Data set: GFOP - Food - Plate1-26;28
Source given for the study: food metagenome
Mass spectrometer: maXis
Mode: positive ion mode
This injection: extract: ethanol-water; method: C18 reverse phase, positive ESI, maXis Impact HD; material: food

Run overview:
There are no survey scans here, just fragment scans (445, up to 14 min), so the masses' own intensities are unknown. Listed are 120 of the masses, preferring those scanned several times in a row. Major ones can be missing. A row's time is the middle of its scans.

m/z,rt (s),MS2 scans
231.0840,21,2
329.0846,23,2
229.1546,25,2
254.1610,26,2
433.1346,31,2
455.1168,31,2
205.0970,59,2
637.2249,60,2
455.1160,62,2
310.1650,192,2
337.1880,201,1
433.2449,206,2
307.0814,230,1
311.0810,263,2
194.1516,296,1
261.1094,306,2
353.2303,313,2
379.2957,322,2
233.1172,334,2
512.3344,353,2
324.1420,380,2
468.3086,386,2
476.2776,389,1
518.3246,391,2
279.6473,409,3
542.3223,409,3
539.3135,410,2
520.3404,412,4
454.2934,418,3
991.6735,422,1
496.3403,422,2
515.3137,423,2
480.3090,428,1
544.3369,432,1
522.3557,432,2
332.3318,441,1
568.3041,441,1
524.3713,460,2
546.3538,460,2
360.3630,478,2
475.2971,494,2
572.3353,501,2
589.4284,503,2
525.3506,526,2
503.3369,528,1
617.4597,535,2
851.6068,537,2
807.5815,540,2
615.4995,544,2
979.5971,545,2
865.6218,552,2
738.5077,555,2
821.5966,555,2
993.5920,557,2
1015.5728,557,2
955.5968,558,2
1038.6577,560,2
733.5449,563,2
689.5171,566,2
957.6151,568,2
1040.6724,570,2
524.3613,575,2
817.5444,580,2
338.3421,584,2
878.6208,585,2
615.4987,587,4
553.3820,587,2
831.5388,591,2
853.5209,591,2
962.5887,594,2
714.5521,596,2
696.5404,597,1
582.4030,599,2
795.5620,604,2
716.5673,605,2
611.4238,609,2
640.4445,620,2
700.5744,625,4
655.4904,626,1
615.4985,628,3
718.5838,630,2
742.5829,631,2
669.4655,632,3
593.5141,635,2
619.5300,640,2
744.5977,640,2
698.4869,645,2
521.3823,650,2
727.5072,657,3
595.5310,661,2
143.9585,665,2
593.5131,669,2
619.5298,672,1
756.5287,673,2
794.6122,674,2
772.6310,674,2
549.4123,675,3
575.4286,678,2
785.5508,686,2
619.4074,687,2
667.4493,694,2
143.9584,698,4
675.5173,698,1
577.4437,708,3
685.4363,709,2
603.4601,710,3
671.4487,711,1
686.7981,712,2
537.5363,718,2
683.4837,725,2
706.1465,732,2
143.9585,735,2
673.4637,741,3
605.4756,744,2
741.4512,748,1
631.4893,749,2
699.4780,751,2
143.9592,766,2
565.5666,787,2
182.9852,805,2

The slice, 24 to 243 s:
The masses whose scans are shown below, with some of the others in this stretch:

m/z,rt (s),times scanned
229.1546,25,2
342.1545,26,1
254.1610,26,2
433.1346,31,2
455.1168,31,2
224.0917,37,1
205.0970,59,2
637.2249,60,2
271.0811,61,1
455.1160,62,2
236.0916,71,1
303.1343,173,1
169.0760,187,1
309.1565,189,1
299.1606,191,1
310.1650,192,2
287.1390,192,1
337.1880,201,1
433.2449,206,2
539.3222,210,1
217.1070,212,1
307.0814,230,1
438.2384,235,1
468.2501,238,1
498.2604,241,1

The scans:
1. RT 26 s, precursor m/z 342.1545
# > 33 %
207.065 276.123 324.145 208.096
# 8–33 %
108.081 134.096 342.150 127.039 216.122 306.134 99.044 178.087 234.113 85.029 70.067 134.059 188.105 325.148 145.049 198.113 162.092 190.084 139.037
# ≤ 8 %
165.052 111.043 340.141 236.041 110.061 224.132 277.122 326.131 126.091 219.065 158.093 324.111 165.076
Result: Ion formula probably C16H24NO7+.
Peaks: 85.029 C4H5O2+ | 99.044 C5H7O2+ | 108.081 C7H10N+ | 111.043 C6H7O2+ | 126.091 C7H12NO+ | 127.039 C6H7O3+ | 134.096 C9H12N+ | 145.049 C6H9O4+ | 162.092 C10H12NO+ | 165.076 C6H13O5+ | 198.113 C10H16NO3+ | 207.065 C11H11O4+ | 208.096 C11H14NO3+ | 216.122 C10H18NO4+ | 234.113 C13H16NO3+ | 276.123 C15H18NO4+ | 306.134 C16H20NO5+ (loss of 2 H2O) | 324.145 C16H22NO6+ (loss of H2O)

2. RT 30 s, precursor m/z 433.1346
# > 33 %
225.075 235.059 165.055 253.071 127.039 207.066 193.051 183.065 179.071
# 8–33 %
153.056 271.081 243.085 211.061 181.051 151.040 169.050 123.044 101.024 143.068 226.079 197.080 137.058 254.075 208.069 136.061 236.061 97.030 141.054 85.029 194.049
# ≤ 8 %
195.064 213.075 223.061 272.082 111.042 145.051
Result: Ion formula probably C18H25O12+.
Peaks: 85.029 C4H5O2+ | 101.024 C4H5O3+ | 123.044 C7H7O2+ | 127.039 C6H7O3+ | 141.054 C7H9O3+ | 151.040 C8H7O3+ | 153.056 C8H9O3+ | 165.055 C9H9O3+ | 169.050 C8H9O4+ | 179.071 C10H11O3+ | 183.065 C9H11O4+ | 197.080 C10H13O4+ | 207.066 C11H11O4+ | 223.061 C11H11O5+ | 225.075 C11H13O5+ | 235.059 C12H11O5+ | 253.071 C12H13O6+ | 271.081 C12H15O7+

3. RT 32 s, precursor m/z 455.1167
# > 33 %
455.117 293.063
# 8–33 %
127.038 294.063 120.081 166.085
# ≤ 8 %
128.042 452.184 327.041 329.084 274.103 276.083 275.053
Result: Losses from the precursor: C6H10O5 to 293.063. Fragments with one fitting formula: 120.081 C8H10N+. Commonly read as 120.081 (phenylalanine immonium), though other structures fit.

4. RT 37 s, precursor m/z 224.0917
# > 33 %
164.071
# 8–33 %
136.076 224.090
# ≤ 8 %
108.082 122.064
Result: The ion is C11H14NO4+.
Peaks: 108.082 C7H10N+ | 136.076 C8H10NO+ (loss of C3H4O3) | 164.071 C9H10NO2+ (loss of C2H4O2) | 224.090 C11H14NO4+ (precursor)

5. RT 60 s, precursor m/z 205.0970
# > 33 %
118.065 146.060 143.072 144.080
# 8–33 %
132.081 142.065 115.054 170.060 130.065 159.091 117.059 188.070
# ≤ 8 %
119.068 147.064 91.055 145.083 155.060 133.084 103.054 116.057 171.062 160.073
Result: C11H12N2O2, seen as [M+H]+. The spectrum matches Tryptophan, NC(Cc1c[nH]c2ccccc12)C(=O)O (MSI level 2).
Peaks: 91.055 C7H7+ | 115.054 C9H7+ (loss of C2H6N2O2) | 118.065 C8H8N+ from *c1c[nH]c2ccccc12 | 130.065 C9H8N+ indolylmethyl (quinolinium) | 132.081 C9H10N+ from *Cc1c[nH]c2ccccc12 | 142.065 C10H8N+ (loss of CH5NO2) | 143.072 C10H9N+• | 144.080 C10H10N+ (loss of CH3NO2) | 146.060 C9H8NO+ (loss of C2H5NO) | 159.091 C10H11N2+ tryptophan immonium | 170.060 C11H8NO+ (loss of H2O + NH3) | 188.070 C11H10NO2+ (loss of NH3)

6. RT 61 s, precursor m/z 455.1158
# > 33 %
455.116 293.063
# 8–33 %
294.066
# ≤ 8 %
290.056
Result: Ion C18H24NaO12+, likely [M+Na]+ of C18H24O12; structure open.
Structure candidates for C18H24O12 [M+Na]+, most likely first: Griselinoside, COC(=O)C1=COC(OC2OC(CO)C(O)C(O)C2O)C2C(C(=O)OC)CC(=O)C12, p=0.29 | Asperulosidic acid, CC(=O)OCC1=CC(O)C2C(C(=O)O)=COC(OC3OC(CO)C(O)C(O)C3O)C12, p=0.10 | not listed, p=0.61
Peaks: 293.063 C12H14NaO7+ | 455.116 C18H24NaO12+ (precursor)

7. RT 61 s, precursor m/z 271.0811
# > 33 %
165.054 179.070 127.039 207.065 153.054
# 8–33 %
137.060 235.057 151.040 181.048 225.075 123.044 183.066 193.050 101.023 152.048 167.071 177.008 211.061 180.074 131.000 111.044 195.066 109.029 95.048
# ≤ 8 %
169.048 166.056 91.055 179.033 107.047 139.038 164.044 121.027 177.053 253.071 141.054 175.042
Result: Ion C12H15O7+, likely [M+H]+ of C12H14O7; structure open.
Peaks: 91.055 C7H7+ | 101.023 C4H5O3+ | 109.029 C6H5O2+ | 111.044 C6H7O2+ | 123.044 C7H7O2+ | 127.039 C6H7O3+ | 137.060 C8H9O2+ | 139.038 C7H7O3+ | 151.040 C8H7O3+ | 152.048 C8H8O3+• | 153.054 C8H9O3+ | 165.054 C9H9O3+ | 167.071 C9H11O3+ | 179.070 C10H11O3+ (loss of C2H4O4) | 183.066 C9H11O4+ (loss of C3H4O3) | 193.050 C10H9O4+ (loss of C2H6O3) | 195.066 C10H11O4+ (loss of C2H4O3) | 207.065 C11H11O4+ (loss of CH2O2 + H2O) | 211.061 C10H11O5+ (loss of C2H4O2) | 225.075 C11H13O5+ (loss of CH2O2) | 253.071 C12H13O6+ (loss of H2O)

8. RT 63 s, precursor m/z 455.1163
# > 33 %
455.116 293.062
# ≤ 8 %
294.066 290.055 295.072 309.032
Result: Ion C18H24NaO12+, likely [M+Na]+ of C18H24O12; structure open.
Structure candidates for C18H24O12 [M+Na]+, most likely first: Griselinoside, COC(=O)C1=COC(OC2OC(CO)C(O)C(O)C2O)C2C(C(=O)OC)CC(=O)C12, p=0.29 | Asperulosidic acid, CC(=O)OCC1=CC(O)C2C(C(=O)O)=COC(OC3OC(CO)C(O)C(O)C3O)C12, p=0.10 | not listed, p=0.61
Peaks: 293.062 C12H14NaO7+ | 455.116 C18H24NaO12+ (precursor)

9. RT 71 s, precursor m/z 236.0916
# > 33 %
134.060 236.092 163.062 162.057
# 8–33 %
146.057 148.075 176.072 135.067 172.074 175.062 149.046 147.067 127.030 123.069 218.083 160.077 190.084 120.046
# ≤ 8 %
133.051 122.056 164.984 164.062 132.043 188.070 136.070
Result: Ion formula probably C12H14NO4+. This spectrum alone may not be enough to confirm it.
Peaks: 134.060 C8H8NO+ | 135.067 C8H9NO+• | 148.075 C9H10NO+ (loss of C3H4O3) | 163.062 C9H9NO2+• | 176.072 C10H10NO2+ (loss of C2H4O2) | 188.070 C11H10NO2+ (loss of CH4O2) | 236.092 C12H14NO4+ (precursor)

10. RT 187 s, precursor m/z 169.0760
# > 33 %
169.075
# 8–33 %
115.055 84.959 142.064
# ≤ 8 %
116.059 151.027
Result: Ion C11H9N2+, likely [M+H]+ of C11H8N2; structure open.

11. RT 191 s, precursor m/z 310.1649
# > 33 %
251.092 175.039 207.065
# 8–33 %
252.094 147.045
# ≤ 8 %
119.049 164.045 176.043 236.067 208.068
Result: [M]+ of Sinapine (C16H24NO5); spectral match. COc1cc(C=CC(=O)OCC[N+](C)(C)C)cc(OC)c1O No standard was run, so an isomer is possible.
Peaks: 119.049 C8H7O+ | 147.045 C9H7O2+ coumaroyl acylium | 207.065 C11H11O4+ from *C(=O)C=Cc1cc(OC)c(O)c(OC)c1 | 251.092 C13H15O5+ from *CCOC(=O)C=Cc1cc(OC)c(O)c(OC)c1

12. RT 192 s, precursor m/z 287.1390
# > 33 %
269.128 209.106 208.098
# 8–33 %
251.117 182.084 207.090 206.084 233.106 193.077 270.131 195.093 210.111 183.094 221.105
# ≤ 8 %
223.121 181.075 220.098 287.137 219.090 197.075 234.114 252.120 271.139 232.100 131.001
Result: Ion C16H19N2O3+, likely [M+H]+ of C16H18N2O3; structure open. Class: Harmala alkaloids.
Structure candidates for C16H18N2O3 [M+H]+, most likely first: 5-(9H-pyrido[3,4-b]indol-1-yl)pentane-1,2,5-triol, OCC(O)CCC(O)c1nccc2c1[nH]c1ccccc12 (in silico), p=0.07 | CC(C(O)CO)C(O)c1nccc2c1[nH]c1ccccc12 (in silico), p=0.05 | OCC(O)C(O)CCc1nccc2c1[nH]c1ccccc12 (in silico), p=0.03 | not listed, p=0.85
Peaks: 181.075 C12H9N2+ | 182.084 C12H10N2+• | 193.077 C13H9N2+ | 206.084 C14H10N2+• | 208.098 C11H14NO3+ (loss of C5H5N) | 209.106 C14H13N2+ (loss of C2H6O3) | 251.117 C16H15N2O+ (loss of 2 H2O) | 269.128 C16H17N2O2+ (loss of H2O) | 287.137 C16H19N2O3+ (precursor)

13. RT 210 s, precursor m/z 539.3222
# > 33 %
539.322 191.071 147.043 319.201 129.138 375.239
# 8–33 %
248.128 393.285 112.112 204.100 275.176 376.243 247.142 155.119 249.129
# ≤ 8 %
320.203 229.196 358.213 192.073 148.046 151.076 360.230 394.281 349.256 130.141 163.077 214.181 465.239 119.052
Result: Ion C30H43N4O5+, likely [M+H]+ of C30H42N4O5; structure open.
Structure candidates for C30H42N4O5 [M+H]+, most likely first: COc1ccc(C=CC(=O)N2CCCCNCCCNC(c3ccc(O)cc3)CC(=O)NCCC2)cc1OC (in silico), p=0.13 | not listed, p=0.87
Peaks: 112.112 C7H14N+ | 129.138 C7H17N2+ | 147.043 C9H7O2+ | 155.119 C8H15N2O+ | 204.100 C10H12N4O+• | 214.181 C12H24NO2+ | 248.128 C14H18NO3+ | 275.176 C16H23N2O2+ | 319.201 C18H27N2O3+ | 358.213 C20H28N3O3+ | 375.239 C20H31N4O3+ | 393.285 C21H37N4O3+ | 465.239 C27H33N2O5+ (loss of C3H10N2) | 539.322 C30H43N4O5+ (precursor)

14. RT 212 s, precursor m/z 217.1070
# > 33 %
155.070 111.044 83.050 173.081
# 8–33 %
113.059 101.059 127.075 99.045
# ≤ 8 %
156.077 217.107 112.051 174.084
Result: Tentatively Lactone G (AA-DEG), O=C1CCCCC(=O)OCCOCCO1 (C10H16O5, [M+H]+).
Structure candidates for C10H16O5 [M+H]+, most likely first: Lactone G (AA-DEG), O=C1CCCCC(=O)OCCOCCO1, p=0.61 | not listed, p=0.39
Peaks: 83.050 C5H7O+ | 99.045 C5H7O2+ | 101.059 C5H9O2+ | 111.044 C6H7O2+ | 113.059 C6H9O2+ | 127.075 C7H11O2+ (loss of C3H6O3) | 155.070 C8H11O3+ (loss of C2H6O2) | 173.081 C8H13O4+ (loss of C2H4O) | 217.107 C10H17O5+ (precursor)

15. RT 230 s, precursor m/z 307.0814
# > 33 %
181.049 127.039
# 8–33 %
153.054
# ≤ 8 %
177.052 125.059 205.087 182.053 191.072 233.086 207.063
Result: Ion C15H15O7+, likely [M+H]+ of C15H14O7; structure open.
Peaks: 125.059 C7H9O2+ | 127.039 C6H7O3+ | 153.054 C8H9O3+ | 181.049 C9H9O4+ | 205.087 C12H13O3+

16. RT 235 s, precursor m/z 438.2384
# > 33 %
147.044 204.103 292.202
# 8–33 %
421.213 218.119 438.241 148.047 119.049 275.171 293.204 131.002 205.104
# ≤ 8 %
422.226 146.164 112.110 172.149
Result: [M+H]+ of C25H31N3O4, probably Dicoumaroyl Spermidine, O=C(C=Cc1ccc(O)cc1)NCCCCNCCCNC(=O)C=Cc1ccc(O)cc1.
Structure candidates for C25H31N3O4 [M+H]+, most likely first: Dicoumaroyl Spermidine, O=C(C=Cc1ccc(O)cc1)NCCCCNCCCNC(=O)C=Cc1ccc(O)cc1, p=0.77 | O=C1CC(c2ccc(O)cc2)NCCCN(C(=O)C=Cc2ccc(O)cc2)CCCCN1, p=0.07 | not listed, p=0.16
Peaks: 119.049 C8H7O+ from *C=Cc1ccc(O)cc1 | 146.164 C7H20N3+ | 147.044 C9H7O2+ coumaroyl acylium | 204.103 C12H14NO2+ from *CCCNC(=O)C=Cc1ccc(O)cc1 | 292.202 C16H26N3O2+ | 421.213 C25H29N2O4+ (loss of NH3) | 438.241 C25H32N3O4+ (precursor)

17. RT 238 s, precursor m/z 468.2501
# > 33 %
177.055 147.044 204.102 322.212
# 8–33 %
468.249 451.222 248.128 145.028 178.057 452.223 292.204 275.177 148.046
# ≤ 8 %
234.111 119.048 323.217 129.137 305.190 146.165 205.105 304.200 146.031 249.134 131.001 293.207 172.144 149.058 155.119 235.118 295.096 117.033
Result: The ion is C26H34N3O5+.
Peaks: 145.028 C9H5O2+ | 146.165 C7H20N3+ | 147.044 C9H7O2+ | 177.055 C10H9O3+ | 204.102 C12H14NO2+ | 248.128 C14H18NO3+ | 292.204 C18H28O3+• | 305.190 C22H25O+ | 322.212 C17H28N3O3+ | 451.222 C26H31N2O5+ (loss of NH3) | 468.249 C26H34N3O5+ (precursor)

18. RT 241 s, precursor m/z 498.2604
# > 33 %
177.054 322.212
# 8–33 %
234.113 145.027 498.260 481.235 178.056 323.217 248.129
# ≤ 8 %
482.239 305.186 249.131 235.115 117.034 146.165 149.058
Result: The ion is C27H36N3O6+.
Peaks: 177.054 C10H9O3+ | 234.113 C13H16NO3+ | 248.129 C14H18NO3+ | 305.186 C17H25N2O3+ | 322.212 C17H28N3O3+ | 481.235 C27H33N2O6+ (loss of NH3) | 498.260 C27H36N3O6+ (precursor)

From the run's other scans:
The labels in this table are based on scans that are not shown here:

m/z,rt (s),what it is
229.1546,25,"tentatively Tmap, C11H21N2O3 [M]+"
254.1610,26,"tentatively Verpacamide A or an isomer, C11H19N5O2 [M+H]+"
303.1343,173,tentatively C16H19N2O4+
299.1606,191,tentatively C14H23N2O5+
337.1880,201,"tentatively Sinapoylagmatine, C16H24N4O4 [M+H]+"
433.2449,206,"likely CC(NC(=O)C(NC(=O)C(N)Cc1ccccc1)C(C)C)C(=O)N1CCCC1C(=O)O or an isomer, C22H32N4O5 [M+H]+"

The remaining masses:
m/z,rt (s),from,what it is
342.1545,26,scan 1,tentatively C16H24NO7+
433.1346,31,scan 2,tentatively C18H25O12+
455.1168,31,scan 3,unlabelled
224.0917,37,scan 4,C11H14NO4+
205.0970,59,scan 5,"putatively Tryptophan, C11H12N2O2 [M+H]+"
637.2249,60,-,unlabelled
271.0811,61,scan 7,probably C12H14O7 [M+H]+
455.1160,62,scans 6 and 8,probably C18H24O12 [M+Na]+
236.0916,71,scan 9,tentatively C12H14NO4+
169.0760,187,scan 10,probably C11H8N2 [M+H]+
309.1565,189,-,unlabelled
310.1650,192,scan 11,"putatively Sinapine, C16H24NO5 [M]+"
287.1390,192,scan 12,probably C16H18N2O3 [M+H]+
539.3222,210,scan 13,probably C30H42N4O5 [M+H]+
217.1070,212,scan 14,"tentatively Lactone G (AA-DEG), C10H16O5 [M+H]+, usually a lab contaminant"
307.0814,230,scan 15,probably C15H14O7 [M+H]+
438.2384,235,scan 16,"likely Dicoumaroyl Spermidine, C25H31N3O4 [M+H]+"
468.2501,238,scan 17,C26H34N3O5+
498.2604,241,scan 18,C27H36N3O6+